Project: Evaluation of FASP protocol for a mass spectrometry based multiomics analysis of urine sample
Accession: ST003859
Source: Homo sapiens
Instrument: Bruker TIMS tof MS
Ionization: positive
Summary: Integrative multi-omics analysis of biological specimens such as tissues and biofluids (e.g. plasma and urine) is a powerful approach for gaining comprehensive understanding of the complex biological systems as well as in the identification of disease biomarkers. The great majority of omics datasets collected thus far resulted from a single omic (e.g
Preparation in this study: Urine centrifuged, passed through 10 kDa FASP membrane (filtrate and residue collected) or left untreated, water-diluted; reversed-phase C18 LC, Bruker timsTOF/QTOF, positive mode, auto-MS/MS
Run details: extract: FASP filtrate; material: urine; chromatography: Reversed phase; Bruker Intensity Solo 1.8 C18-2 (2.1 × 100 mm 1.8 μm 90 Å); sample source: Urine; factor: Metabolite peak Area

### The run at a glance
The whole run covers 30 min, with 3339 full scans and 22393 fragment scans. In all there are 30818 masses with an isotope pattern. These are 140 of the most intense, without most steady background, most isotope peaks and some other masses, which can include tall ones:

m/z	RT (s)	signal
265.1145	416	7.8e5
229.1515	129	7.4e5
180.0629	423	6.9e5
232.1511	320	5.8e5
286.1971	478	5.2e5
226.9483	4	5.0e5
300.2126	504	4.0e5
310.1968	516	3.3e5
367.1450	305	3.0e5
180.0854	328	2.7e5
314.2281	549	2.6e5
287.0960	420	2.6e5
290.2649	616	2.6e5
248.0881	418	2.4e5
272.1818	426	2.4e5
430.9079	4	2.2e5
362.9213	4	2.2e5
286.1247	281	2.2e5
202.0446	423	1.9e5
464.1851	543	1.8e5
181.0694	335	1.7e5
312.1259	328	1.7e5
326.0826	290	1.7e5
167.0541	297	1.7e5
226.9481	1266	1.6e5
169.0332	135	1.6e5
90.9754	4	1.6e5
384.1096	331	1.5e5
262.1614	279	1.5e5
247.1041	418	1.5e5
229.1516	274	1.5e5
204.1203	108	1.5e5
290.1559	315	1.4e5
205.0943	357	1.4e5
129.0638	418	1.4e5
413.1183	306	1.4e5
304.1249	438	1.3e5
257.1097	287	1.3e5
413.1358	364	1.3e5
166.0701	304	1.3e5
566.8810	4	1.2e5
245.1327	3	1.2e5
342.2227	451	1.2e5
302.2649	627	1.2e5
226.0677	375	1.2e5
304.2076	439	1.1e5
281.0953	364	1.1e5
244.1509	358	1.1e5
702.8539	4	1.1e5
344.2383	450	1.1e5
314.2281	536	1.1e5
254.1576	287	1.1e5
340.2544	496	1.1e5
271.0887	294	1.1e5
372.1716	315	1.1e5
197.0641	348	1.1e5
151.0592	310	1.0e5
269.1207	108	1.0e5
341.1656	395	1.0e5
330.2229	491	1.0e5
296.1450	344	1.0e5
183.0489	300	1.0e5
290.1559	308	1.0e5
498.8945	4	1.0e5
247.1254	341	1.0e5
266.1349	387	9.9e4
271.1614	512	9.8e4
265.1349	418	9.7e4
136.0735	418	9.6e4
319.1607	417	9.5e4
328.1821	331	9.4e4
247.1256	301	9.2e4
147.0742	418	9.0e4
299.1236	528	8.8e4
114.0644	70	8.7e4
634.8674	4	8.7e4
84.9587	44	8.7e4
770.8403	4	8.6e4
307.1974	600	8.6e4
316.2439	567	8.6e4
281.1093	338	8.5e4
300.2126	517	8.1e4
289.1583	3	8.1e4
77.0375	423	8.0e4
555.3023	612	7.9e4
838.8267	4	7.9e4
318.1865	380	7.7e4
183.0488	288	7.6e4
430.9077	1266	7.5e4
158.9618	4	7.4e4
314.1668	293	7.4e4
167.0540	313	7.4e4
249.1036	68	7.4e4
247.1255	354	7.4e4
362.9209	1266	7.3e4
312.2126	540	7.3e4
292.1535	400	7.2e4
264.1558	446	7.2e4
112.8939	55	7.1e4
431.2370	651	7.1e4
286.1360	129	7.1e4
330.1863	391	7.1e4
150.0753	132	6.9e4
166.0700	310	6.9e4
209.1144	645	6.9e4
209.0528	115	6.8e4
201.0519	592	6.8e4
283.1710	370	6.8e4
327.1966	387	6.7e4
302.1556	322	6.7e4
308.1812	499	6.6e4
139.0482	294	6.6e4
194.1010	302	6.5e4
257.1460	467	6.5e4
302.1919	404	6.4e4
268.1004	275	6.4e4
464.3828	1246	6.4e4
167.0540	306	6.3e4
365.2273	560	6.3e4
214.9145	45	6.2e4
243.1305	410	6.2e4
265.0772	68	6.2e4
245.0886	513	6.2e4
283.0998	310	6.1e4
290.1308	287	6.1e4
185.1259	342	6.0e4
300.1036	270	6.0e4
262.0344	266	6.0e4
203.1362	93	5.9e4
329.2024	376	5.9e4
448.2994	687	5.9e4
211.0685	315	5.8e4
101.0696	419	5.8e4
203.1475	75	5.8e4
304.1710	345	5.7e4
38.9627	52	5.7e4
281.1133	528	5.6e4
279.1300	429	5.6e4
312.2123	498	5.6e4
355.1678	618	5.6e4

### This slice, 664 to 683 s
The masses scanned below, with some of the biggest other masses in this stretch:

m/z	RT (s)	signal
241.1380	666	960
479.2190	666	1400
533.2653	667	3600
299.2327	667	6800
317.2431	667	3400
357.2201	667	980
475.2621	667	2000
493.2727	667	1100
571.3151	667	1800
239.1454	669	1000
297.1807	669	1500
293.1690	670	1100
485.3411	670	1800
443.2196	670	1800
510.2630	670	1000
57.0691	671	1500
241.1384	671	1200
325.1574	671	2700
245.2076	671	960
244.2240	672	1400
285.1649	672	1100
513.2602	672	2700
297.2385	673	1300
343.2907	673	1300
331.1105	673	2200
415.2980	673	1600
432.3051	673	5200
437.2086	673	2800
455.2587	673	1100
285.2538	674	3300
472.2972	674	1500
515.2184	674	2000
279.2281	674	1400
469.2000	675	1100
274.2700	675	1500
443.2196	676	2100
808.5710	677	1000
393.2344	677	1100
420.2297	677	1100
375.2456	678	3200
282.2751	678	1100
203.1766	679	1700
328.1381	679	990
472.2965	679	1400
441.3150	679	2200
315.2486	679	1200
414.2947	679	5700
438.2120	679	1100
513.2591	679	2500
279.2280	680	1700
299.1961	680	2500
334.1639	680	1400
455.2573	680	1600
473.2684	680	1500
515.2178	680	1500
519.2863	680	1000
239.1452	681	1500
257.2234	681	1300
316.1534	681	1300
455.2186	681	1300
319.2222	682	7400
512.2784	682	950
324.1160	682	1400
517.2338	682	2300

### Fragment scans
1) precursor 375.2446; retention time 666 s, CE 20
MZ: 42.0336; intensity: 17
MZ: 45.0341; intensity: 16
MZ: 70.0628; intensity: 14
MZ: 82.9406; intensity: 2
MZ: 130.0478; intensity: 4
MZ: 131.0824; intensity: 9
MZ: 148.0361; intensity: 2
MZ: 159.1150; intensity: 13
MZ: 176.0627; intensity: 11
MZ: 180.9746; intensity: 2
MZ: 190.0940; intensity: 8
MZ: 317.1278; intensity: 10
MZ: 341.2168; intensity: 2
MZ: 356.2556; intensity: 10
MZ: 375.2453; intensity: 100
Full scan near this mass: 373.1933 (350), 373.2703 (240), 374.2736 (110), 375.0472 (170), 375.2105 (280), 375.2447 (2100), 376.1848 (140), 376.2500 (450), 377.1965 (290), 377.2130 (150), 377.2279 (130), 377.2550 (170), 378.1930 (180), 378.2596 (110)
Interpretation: Low-mass fragments fit 45.0341 C2H5O+, 42.0336 C2H4N+. Formula: undetermined. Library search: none.

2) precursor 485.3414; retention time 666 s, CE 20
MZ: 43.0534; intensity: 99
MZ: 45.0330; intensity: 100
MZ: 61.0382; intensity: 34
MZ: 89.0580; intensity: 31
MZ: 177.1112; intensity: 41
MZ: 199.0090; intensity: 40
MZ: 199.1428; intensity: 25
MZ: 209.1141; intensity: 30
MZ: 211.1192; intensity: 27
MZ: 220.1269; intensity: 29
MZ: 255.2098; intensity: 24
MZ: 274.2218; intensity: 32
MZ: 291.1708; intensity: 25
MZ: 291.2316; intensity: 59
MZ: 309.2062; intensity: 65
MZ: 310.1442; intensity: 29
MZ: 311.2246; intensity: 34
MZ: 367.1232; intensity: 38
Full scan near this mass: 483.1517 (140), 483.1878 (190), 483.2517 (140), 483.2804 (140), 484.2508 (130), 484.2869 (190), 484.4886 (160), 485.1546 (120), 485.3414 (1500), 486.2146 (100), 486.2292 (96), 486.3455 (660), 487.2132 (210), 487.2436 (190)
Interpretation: Low-mass fragments fit 89.0580 C4H9O2+, 45.0330 C2H5O+, 43.0534 C3H7+. Commonly read as 89.0580 (polyethylene glycol unit), though other structures fit. Formula: undetermined. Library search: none.

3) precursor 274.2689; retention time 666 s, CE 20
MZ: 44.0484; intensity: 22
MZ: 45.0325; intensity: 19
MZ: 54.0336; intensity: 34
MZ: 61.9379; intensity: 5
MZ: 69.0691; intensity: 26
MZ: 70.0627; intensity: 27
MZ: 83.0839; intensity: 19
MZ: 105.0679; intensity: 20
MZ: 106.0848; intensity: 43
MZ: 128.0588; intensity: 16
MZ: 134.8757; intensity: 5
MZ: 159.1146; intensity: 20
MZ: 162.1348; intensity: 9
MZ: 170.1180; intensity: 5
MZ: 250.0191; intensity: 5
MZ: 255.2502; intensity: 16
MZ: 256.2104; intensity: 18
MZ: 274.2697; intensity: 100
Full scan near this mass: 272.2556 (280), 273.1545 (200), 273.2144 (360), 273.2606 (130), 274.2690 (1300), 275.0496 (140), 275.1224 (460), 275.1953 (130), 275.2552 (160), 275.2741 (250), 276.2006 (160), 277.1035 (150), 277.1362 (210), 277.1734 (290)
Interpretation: Best ion formula, uncertain: C16H36NO2+. This scan alone may not settle the call. (p = 0.69).
Peak assignments:
274.2697 = C16H36NO2+ precursor
106.0848 = C4H12NO2+
83.0839 = C6H11+
69.0691 = C5H9+
54.0336 = C3H4N+
45.0325 = C2H5O+
44.0484 = C2H6N+

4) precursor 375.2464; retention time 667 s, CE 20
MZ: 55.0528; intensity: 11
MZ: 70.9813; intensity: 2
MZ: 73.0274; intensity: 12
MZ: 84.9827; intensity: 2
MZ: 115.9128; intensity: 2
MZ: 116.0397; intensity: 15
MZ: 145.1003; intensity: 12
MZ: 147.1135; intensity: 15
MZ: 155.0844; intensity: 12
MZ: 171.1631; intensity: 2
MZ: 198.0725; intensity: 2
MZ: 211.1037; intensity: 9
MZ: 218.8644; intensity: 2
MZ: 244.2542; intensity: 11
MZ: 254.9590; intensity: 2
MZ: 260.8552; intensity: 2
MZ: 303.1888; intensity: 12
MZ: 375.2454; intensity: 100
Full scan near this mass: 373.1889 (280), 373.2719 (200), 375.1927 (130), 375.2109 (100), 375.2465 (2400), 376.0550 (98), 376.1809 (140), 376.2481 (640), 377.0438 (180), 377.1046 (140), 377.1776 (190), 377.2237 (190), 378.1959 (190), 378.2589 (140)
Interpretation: Low-mass fragments fit 73.0274 C3H5O2+, 55.0528 C4H7+. Formula: undetermined. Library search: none.

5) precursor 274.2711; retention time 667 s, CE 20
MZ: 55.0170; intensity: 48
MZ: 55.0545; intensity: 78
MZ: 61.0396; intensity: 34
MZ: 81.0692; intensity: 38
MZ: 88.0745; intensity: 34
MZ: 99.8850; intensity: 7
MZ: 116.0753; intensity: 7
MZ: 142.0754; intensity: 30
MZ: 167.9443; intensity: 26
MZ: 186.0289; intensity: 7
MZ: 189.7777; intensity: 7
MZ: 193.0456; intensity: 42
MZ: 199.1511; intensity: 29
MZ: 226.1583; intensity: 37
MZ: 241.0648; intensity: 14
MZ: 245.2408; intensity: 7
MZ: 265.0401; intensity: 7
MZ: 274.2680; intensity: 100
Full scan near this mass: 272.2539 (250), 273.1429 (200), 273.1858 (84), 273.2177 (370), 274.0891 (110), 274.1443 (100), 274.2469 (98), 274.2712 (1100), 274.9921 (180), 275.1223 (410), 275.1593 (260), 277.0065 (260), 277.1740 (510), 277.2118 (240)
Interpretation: Low-mass fragments fit 88.0745 C4H10NO+, 55.0545 C4H7+, 55.0170 C3H3O+. Formula: undetermined. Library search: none.

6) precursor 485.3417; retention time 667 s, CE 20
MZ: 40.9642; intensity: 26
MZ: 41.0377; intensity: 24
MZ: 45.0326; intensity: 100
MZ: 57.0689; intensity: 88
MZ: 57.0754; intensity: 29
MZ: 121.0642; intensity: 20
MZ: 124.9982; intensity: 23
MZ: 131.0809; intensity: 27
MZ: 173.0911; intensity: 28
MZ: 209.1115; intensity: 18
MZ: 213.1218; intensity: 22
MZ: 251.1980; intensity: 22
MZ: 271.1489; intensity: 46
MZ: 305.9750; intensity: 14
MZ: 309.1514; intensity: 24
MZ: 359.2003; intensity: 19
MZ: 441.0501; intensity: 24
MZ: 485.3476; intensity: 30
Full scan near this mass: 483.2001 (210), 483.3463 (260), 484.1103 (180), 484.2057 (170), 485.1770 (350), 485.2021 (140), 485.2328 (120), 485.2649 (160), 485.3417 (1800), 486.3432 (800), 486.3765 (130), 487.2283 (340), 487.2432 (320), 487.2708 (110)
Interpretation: Low-mass fragments fit 57.0689 C4H9+, 45.0326 C2H5O+, 41.0377 C3H5+. Formula: undetermined. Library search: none.

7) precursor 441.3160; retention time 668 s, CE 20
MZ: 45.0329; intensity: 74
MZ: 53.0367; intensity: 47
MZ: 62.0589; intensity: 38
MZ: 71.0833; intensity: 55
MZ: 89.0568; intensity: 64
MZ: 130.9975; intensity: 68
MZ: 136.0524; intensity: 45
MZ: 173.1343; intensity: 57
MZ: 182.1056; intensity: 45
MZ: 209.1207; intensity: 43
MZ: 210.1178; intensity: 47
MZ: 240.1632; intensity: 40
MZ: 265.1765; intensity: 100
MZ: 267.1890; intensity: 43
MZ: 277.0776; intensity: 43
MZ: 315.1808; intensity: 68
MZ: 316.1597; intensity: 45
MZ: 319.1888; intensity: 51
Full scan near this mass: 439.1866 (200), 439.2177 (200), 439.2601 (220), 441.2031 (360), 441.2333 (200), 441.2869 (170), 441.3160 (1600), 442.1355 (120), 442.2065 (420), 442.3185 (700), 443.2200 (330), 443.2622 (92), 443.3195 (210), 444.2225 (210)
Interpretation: Low-mass fragments fit 71.0833 C5H11+, 62.0589 C2H8NO+, 45.0329 C2H5O+. Formula: undetermined. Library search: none.

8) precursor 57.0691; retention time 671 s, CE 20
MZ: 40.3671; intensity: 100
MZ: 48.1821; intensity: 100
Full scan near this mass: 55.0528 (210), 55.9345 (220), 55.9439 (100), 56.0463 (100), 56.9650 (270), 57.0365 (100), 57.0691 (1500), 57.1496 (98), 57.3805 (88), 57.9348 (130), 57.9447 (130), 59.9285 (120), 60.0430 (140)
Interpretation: Best ion formula, uncertain: C4H9+. Possibly formed in the source. Much of the strong signal is not assigned to this ion.

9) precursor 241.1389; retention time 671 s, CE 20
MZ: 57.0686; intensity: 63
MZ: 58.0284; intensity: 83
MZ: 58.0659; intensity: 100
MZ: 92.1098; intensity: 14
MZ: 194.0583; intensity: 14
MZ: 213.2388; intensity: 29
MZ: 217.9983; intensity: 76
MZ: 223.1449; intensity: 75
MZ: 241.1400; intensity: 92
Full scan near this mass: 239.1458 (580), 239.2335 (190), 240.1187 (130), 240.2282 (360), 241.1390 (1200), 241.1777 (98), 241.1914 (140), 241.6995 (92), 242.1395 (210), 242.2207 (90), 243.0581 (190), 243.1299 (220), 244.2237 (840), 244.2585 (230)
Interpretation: Low-mass fragments fit 58.0659 C3H8N+, 58.0284 C2H4NO+, 57.0686 C4H9+. Formula: undetermined. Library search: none.

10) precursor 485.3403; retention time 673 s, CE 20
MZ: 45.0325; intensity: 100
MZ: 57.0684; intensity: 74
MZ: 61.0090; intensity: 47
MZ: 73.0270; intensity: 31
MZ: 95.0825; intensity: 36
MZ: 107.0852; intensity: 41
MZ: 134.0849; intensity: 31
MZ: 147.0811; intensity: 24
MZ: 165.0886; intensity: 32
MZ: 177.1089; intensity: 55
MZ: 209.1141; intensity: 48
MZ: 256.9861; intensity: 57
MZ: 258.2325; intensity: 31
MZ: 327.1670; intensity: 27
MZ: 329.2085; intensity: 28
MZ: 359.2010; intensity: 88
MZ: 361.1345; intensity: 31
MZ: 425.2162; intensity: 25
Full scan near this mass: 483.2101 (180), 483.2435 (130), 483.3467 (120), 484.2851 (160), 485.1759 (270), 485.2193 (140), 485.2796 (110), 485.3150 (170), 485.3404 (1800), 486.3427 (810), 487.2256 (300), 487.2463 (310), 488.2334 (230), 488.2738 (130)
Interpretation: Low-mass fragments fit 73.0270 C3H5O2+, 57.0684 C4H9+, 45.0325 C2H5O+. Formula: undetermined. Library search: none.

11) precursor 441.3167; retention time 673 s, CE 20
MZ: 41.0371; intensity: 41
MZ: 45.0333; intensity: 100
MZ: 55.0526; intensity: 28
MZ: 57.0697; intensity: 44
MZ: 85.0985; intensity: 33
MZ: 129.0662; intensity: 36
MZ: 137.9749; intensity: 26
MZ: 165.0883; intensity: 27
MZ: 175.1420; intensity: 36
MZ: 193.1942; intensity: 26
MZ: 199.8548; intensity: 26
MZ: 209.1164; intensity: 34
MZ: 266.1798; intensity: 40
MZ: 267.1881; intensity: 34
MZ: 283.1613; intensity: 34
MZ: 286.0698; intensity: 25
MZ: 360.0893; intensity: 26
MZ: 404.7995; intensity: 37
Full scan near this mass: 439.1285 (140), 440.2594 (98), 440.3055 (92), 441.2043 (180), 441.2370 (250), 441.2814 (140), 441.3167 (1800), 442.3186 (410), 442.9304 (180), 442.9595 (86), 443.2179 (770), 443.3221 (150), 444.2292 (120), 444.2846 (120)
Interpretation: Low-mass fragments fit 57.0697 C4H9+, 55.0526 C4H7+, 45.0333 C2H5O+, 41.0371 C3H5+. Formula: undetermined. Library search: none.

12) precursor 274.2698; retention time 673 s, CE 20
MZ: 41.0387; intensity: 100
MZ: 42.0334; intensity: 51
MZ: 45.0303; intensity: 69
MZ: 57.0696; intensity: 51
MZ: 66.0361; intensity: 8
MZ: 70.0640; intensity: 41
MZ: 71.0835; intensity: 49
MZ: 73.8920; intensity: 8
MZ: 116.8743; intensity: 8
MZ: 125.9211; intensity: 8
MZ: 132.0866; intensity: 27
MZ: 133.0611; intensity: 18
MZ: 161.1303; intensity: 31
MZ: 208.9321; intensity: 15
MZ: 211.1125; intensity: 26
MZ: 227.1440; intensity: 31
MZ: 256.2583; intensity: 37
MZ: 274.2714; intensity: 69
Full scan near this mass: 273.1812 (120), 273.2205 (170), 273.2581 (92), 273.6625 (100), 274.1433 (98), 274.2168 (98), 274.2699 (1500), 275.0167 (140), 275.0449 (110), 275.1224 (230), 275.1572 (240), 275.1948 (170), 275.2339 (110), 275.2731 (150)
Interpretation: Best ion formula, uncertain: C16H36NO2+. This scan alone may not settle the call. (p = 0.69).
Peak assignments:
274.2714 = C16H36NO2+ precursor
71.0835 = C5H11+
70.0640 = C4H8N+
57.0696 = C4H9+
42.0334 = C2H4N+
41.0387 = C3H5+

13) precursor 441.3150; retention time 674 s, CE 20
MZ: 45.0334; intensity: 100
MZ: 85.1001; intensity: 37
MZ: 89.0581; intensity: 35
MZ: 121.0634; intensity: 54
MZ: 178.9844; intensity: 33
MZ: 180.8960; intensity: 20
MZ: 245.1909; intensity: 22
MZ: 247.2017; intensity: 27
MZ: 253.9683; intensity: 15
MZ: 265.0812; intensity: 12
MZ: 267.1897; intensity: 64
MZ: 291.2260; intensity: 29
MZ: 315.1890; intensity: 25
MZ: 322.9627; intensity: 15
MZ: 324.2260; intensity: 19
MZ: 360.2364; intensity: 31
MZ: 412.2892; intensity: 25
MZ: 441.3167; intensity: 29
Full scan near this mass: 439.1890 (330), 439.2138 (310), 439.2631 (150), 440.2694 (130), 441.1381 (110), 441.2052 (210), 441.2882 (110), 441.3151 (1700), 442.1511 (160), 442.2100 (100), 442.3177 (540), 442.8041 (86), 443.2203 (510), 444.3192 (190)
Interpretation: Low-mass fragments fit 89.0581 C4H9O2+, 85.1001 C6H13+, 45.0334 C2H5O+. Commonly read as 89.0581 (polyethylene glycol unit), though other structures fit. Formula: undetermined. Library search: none.

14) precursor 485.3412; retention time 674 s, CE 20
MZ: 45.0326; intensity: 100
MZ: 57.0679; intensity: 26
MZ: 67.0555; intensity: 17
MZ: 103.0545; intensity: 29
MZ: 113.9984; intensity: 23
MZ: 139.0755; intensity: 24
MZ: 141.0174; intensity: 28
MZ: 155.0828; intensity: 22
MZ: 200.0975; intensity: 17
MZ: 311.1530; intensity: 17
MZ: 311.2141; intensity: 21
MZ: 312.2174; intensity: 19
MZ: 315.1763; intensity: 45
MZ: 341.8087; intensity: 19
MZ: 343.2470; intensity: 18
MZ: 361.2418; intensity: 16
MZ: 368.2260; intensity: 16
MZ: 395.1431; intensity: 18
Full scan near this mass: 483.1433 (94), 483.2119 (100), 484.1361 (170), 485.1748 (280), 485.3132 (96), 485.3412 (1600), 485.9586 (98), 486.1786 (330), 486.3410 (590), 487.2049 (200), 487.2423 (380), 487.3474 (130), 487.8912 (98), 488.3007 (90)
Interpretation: Low-mass fragments fit 67.0555 C5H7+, 57.0679 C4H9+, 45.0326 C2H5O+. Formula: undetermined. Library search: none.

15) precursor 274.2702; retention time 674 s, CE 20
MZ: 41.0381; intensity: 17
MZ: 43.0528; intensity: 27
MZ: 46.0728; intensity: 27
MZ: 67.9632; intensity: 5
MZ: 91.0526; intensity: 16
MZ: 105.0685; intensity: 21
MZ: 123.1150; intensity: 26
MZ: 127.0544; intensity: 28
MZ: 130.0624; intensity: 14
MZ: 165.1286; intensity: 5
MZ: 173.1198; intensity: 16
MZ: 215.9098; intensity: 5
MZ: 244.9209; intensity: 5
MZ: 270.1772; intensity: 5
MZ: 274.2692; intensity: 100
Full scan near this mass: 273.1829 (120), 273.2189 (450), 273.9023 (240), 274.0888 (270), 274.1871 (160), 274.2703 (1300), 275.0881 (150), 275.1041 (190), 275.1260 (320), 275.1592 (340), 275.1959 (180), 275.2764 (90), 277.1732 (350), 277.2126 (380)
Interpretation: Best ion formula, uncertain: C16H36NO2+. This scan alone may not settle the call.

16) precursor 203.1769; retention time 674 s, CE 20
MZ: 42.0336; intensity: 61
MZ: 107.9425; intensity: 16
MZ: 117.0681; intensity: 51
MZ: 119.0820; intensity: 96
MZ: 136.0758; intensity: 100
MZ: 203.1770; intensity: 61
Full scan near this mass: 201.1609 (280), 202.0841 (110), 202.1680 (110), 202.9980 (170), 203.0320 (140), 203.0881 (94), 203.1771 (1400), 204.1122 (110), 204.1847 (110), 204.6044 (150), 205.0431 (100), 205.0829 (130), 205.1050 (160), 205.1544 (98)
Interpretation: Best ion formula, uncertain: C15H23+. This scan alone may not settle the call. Much of the strong signal is not assigned to this ion.

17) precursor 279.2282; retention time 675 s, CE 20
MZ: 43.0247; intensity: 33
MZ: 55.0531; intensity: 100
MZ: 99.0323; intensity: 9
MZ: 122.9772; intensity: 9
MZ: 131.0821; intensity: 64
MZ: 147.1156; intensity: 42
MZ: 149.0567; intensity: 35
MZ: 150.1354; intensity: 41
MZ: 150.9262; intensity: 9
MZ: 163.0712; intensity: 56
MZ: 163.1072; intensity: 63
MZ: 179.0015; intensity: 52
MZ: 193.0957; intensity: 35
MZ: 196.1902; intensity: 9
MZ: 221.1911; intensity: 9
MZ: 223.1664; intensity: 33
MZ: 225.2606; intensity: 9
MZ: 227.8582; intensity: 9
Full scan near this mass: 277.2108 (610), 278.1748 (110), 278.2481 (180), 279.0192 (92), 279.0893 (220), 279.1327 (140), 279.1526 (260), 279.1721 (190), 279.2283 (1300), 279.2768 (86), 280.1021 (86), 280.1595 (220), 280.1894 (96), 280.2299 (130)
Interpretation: Best ion formula, uncertain: C18H31O2+. This scan alone may not settle the call. Much of the strong signal is not assigned to this ion.

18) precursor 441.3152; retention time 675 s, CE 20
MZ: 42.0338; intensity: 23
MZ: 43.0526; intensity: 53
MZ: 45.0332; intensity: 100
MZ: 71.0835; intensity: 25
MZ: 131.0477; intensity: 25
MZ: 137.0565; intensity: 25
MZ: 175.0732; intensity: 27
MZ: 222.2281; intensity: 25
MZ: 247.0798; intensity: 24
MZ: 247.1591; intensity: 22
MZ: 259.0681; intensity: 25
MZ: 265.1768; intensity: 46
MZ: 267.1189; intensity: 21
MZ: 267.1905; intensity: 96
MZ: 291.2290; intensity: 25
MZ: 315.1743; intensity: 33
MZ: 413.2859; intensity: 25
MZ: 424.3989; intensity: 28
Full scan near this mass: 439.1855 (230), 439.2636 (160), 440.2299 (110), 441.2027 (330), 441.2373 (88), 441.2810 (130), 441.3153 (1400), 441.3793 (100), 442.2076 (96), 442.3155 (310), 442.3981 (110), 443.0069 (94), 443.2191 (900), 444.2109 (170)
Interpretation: Losses from the precursor: C2H4 to 413.2859. Low-mass fragments fit 71.0835 C5H11+, 45.0332 C2H5O+, 43.0526 C3H7+, 42.0338 C2H4N+. Formula: undetermined. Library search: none.

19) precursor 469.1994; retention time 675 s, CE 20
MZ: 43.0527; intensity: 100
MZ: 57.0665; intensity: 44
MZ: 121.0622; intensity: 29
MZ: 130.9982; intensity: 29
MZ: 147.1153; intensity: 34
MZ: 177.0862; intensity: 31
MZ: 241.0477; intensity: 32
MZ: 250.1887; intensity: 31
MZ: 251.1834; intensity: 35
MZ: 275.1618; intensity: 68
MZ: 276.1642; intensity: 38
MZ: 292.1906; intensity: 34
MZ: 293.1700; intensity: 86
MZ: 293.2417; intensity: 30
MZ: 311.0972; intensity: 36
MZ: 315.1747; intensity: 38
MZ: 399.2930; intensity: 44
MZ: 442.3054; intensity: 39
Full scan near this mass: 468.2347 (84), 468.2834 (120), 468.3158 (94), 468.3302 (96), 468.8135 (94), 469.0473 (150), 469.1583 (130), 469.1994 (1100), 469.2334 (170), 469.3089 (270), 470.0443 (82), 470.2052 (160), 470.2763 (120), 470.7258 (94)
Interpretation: Losses from the precursor: C6H8O6 to 293.1700. Low-mass fragments fit 43.0527 C3H7+. Ranked ion formulas (unconfirmed): C18H33N2O12+, score 0.08. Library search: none.

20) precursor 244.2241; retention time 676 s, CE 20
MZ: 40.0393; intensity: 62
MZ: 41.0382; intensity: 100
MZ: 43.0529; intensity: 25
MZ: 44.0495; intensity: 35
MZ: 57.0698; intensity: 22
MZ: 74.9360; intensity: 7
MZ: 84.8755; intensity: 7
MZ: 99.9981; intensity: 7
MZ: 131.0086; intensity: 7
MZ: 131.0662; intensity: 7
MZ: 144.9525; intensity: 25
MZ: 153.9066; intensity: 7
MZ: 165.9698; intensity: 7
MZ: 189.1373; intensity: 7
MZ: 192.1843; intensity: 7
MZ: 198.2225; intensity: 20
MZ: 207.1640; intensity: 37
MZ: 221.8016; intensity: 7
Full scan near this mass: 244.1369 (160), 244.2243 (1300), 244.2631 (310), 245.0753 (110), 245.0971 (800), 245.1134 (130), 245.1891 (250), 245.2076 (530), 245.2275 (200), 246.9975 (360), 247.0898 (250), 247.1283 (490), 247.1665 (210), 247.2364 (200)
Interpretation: C14H30NO2+; most likely C14H29NO2 as [M+H]+. No structure assigned. This scan alone may not settle the call. (p = 0.89).
Peak assignments:
198.2225 = C13H28N+ loss of CH2O2
57.0698 = C4H9+
44.0495 = C2H6N+
43.0529 = C3H7+
41.0382 = C3H5+

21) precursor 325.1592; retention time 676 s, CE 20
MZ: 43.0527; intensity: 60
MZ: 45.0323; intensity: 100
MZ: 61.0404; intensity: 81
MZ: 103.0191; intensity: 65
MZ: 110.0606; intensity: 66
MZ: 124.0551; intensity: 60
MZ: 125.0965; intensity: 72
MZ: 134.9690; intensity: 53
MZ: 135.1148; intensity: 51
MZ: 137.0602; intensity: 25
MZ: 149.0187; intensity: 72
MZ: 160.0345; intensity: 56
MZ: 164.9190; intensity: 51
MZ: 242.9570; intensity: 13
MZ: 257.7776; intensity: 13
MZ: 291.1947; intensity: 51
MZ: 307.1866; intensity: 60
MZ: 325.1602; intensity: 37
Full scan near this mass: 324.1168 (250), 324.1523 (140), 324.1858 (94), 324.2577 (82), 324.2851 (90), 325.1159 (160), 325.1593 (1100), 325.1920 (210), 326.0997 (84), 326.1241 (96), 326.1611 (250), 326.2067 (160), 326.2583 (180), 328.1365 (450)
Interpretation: Low-mass fragments fit 45.0323 C2H5O+, 43.0527 C3H7+. Ranked ion formulas (unconfirmed): C12H25N2O8+, score 0.13. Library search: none.

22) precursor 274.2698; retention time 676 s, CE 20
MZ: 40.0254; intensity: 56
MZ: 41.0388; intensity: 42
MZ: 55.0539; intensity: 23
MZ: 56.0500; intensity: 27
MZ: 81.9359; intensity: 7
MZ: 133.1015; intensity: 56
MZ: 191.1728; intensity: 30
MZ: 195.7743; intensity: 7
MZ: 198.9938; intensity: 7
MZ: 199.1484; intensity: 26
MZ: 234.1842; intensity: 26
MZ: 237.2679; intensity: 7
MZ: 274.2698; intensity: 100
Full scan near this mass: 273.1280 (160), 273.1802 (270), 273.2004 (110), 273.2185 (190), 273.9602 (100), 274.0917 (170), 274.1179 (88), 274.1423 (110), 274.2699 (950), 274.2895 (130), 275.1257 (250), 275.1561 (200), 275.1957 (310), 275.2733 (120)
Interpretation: Best ion formula, uncertain: C16H36NO2+. This scan alone may not settle the call.

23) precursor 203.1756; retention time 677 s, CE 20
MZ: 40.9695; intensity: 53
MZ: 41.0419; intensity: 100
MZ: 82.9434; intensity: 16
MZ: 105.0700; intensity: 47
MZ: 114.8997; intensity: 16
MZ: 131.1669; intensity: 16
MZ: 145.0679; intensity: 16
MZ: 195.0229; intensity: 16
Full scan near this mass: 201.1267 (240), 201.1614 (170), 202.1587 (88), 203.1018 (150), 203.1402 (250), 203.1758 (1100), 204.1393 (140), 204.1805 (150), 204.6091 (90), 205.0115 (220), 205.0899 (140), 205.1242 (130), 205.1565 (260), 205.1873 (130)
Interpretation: Best ion formula, uncertain: C15H23+. This scan alone may not settle the call. Much of the strong signal is not assigned to this ion.

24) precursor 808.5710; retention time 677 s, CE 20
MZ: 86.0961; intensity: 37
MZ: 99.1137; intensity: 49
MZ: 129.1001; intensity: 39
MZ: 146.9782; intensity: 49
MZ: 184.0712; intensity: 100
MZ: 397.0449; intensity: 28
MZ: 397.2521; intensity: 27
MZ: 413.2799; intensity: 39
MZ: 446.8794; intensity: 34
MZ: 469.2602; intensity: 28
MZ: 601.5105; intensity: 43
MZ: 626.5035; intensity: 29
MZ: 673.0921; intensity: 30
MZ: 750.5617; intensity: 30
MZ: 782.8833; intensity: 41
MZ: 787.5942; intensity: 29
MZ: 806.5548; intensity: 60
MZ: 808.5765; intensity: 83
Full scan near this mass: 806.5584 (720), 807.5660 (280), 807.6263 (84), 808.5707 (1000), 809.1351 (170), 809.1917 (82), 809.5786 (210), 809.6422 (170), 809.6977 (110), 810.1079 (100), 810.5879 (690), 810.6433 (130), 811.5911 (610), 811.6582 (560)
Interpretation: Composition C44H84NNaO8P+; not identified further. Another ion of the same compound would help confirm this.

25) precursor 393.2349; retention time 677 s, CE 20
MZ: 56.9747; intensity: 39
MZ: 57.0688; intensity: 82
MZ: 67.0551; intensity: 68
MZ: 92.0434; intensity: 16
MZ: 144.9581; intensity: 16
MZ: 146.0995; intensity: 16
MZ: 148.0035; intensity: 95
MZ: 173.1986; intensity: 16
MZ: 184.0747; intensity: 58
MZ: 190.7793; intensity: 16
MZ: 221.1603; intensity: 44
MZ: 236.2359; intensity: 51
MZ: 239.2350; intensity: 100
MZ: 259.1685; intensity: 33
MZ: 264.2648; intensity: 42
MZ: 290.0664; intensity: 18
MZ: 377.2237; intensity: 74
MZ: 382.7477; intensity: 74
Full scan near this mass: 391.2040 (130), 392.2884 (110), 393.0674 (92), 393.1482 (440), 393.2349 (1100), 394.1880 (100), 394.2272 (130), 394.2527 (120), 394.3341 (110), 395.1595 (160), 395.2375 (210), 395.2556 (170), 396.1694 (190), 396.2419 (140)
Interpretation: Low-mass fragments fit 173.1986 C10H25N2+, 67.0551 C5H7+, 57.0688 C4H9+. Formula: undetermined. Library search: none.

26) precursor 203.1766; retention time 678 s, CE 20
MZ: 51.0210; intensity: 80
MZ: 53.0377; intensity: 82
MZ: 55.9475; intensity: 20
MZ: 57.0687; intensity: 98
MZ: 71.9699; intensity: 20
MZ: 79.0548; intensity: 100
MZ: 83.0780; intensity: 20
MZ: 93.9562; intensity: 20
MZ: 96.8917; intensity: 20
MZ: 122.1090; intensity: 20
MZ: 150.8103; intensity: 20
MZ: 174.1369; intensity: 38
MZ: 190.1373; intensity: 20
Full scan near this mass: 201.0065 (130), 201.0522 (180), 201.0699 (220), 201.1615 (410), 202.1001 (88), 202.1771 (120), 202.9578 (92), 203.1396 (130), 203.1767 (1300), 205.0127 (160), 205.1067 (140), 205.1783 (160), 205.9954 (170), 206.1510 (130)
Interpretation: Best ion formula, uncertain: C15H23+. This scan alone may not settle the call. (p = 0.77).
Peak assignments:
79.0548 = C6H7+
57.0687 = C4H9+
53.0377 = C4H5+
51.0210 = C4H3+

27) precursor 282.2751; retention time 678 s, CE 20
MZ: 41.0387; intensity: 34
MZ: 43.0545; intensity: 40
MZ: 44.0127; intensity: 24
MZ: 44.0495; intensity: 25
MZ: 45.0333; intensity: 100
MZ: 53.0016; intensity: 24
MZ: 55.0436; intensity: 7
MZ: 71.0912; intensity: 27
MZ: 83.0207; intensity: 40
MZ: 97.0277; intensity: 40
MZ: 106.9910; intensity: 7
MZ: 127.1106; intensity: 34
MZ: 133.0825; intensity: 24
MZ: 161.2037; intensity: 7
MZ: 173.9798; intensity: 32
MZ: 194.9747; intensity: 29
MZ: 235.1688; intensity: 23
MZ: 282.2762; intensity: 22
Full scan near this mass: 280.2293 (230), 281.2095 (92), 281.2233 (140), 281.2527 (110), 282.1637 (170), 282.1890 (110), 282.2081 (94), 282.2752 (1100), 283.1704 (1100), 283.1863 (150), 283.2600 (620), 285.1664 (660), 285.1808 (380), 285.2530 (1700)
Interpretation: Best ion formula, uncertain: C18H36NO+. This scan alone may not settle the call. (p = 0.70).
Peak assignments:
282.2762 = C18H36NO+ precursor
127.1106 = C8H15O+
53.0016 = C3HO+
45.0333 = C2H5O+
44.0495 = C2H6N+
44.0127 = CH2NO+
43.0545 = C3H7+
41.0387 = C3H5+

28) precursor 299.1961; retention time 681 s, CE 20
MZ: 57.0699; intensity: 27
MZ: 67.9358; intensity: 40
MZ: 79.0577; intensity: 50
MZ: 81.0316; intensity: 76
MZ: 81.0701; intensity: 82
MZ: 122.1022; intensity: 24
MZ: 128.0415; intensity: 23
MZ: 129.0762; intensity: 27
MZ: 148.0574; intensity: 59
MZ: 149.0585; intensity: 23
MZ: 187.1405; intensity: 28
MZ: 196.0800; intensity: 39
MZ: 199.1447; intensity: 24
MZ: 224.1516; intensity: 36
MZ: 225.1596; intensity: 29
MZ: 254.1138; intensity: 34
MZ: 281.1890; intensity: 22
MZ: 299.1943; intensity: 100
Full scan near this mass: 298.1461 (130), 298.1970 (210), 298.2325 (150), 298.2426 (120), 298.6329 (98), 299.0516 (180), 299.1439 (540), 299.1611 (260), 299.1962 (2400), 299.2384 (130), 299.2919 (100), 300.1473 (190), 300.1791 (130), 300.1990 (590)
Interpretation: Low-mass fragments fit 81.0701 C6H9+, 57.0699 C4H9+. Formula: undetermined. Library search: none.

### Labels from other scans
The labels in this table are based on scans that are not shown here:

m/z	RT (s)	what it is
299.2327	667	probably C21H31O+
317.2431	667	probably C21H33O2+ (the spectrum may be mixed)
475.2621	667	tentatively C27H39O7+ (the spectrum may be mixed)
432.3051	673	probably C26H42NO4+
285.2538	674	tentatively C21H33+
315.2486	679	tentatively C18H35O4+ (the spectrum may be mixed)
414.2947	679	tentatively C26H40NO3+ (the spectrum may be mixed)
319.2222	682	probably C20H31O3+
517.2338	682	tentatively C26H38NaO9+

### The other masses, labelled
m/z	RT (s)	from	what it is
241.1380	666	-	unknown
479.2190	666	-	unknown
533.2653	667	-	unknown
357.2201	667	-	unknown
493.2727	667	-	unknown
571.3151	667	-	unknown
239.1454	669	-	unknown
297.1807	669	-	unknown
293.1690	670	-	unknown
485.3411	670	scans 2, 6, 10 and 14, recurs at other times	unknown (perhaps background, or a peak's tail)
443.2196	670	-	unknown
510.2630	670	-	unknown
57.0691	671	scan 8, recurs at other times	tentatively C4H9+ (the spectrum may be mixed) (perhaps background, or a peak's tail)
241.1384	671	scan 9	unknown
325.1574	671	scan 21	unknown
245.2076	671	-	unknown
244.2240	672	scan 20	probably C14H29NO2 [M+H]+
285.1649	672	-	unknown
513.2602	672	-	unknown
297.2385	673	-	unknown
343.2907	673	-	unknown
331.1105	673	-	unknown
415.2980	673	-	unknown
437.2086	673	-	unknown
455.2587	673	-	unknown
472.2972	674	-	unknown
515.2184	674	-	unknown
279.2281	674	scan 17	tentatively C18H31O2+ (the spectrum may be mixed)
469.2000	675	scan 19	unknown
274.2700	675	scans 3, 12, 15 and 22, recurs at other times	tentatively C16H36NO2+ (perhaps background, or a peak's tail)
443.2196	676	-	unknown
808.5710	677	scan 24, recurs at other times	probably C44H84NNaO8P+ (perhaps background, or a peak's tail)
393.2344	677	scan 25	unknown
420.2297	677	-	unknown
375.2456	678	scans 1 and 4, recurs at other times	unknown (perhaps background, or a peak's tail)
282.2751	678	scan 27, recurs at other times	tentatively C18H36NO+ (perhaps background, or a peak's tail)
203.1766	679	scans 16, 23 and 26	tentatively C15H23+ (the spectrum may be mixed)
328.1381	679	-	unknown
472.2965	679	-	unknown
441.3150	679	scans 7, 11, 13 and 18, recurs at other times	unknown (perhaps background, or a peak's tail)
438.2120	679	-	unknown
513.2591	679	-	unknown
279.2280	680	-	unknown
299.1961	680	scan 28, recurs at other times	unknown (perhaps background, or a peak's tail)
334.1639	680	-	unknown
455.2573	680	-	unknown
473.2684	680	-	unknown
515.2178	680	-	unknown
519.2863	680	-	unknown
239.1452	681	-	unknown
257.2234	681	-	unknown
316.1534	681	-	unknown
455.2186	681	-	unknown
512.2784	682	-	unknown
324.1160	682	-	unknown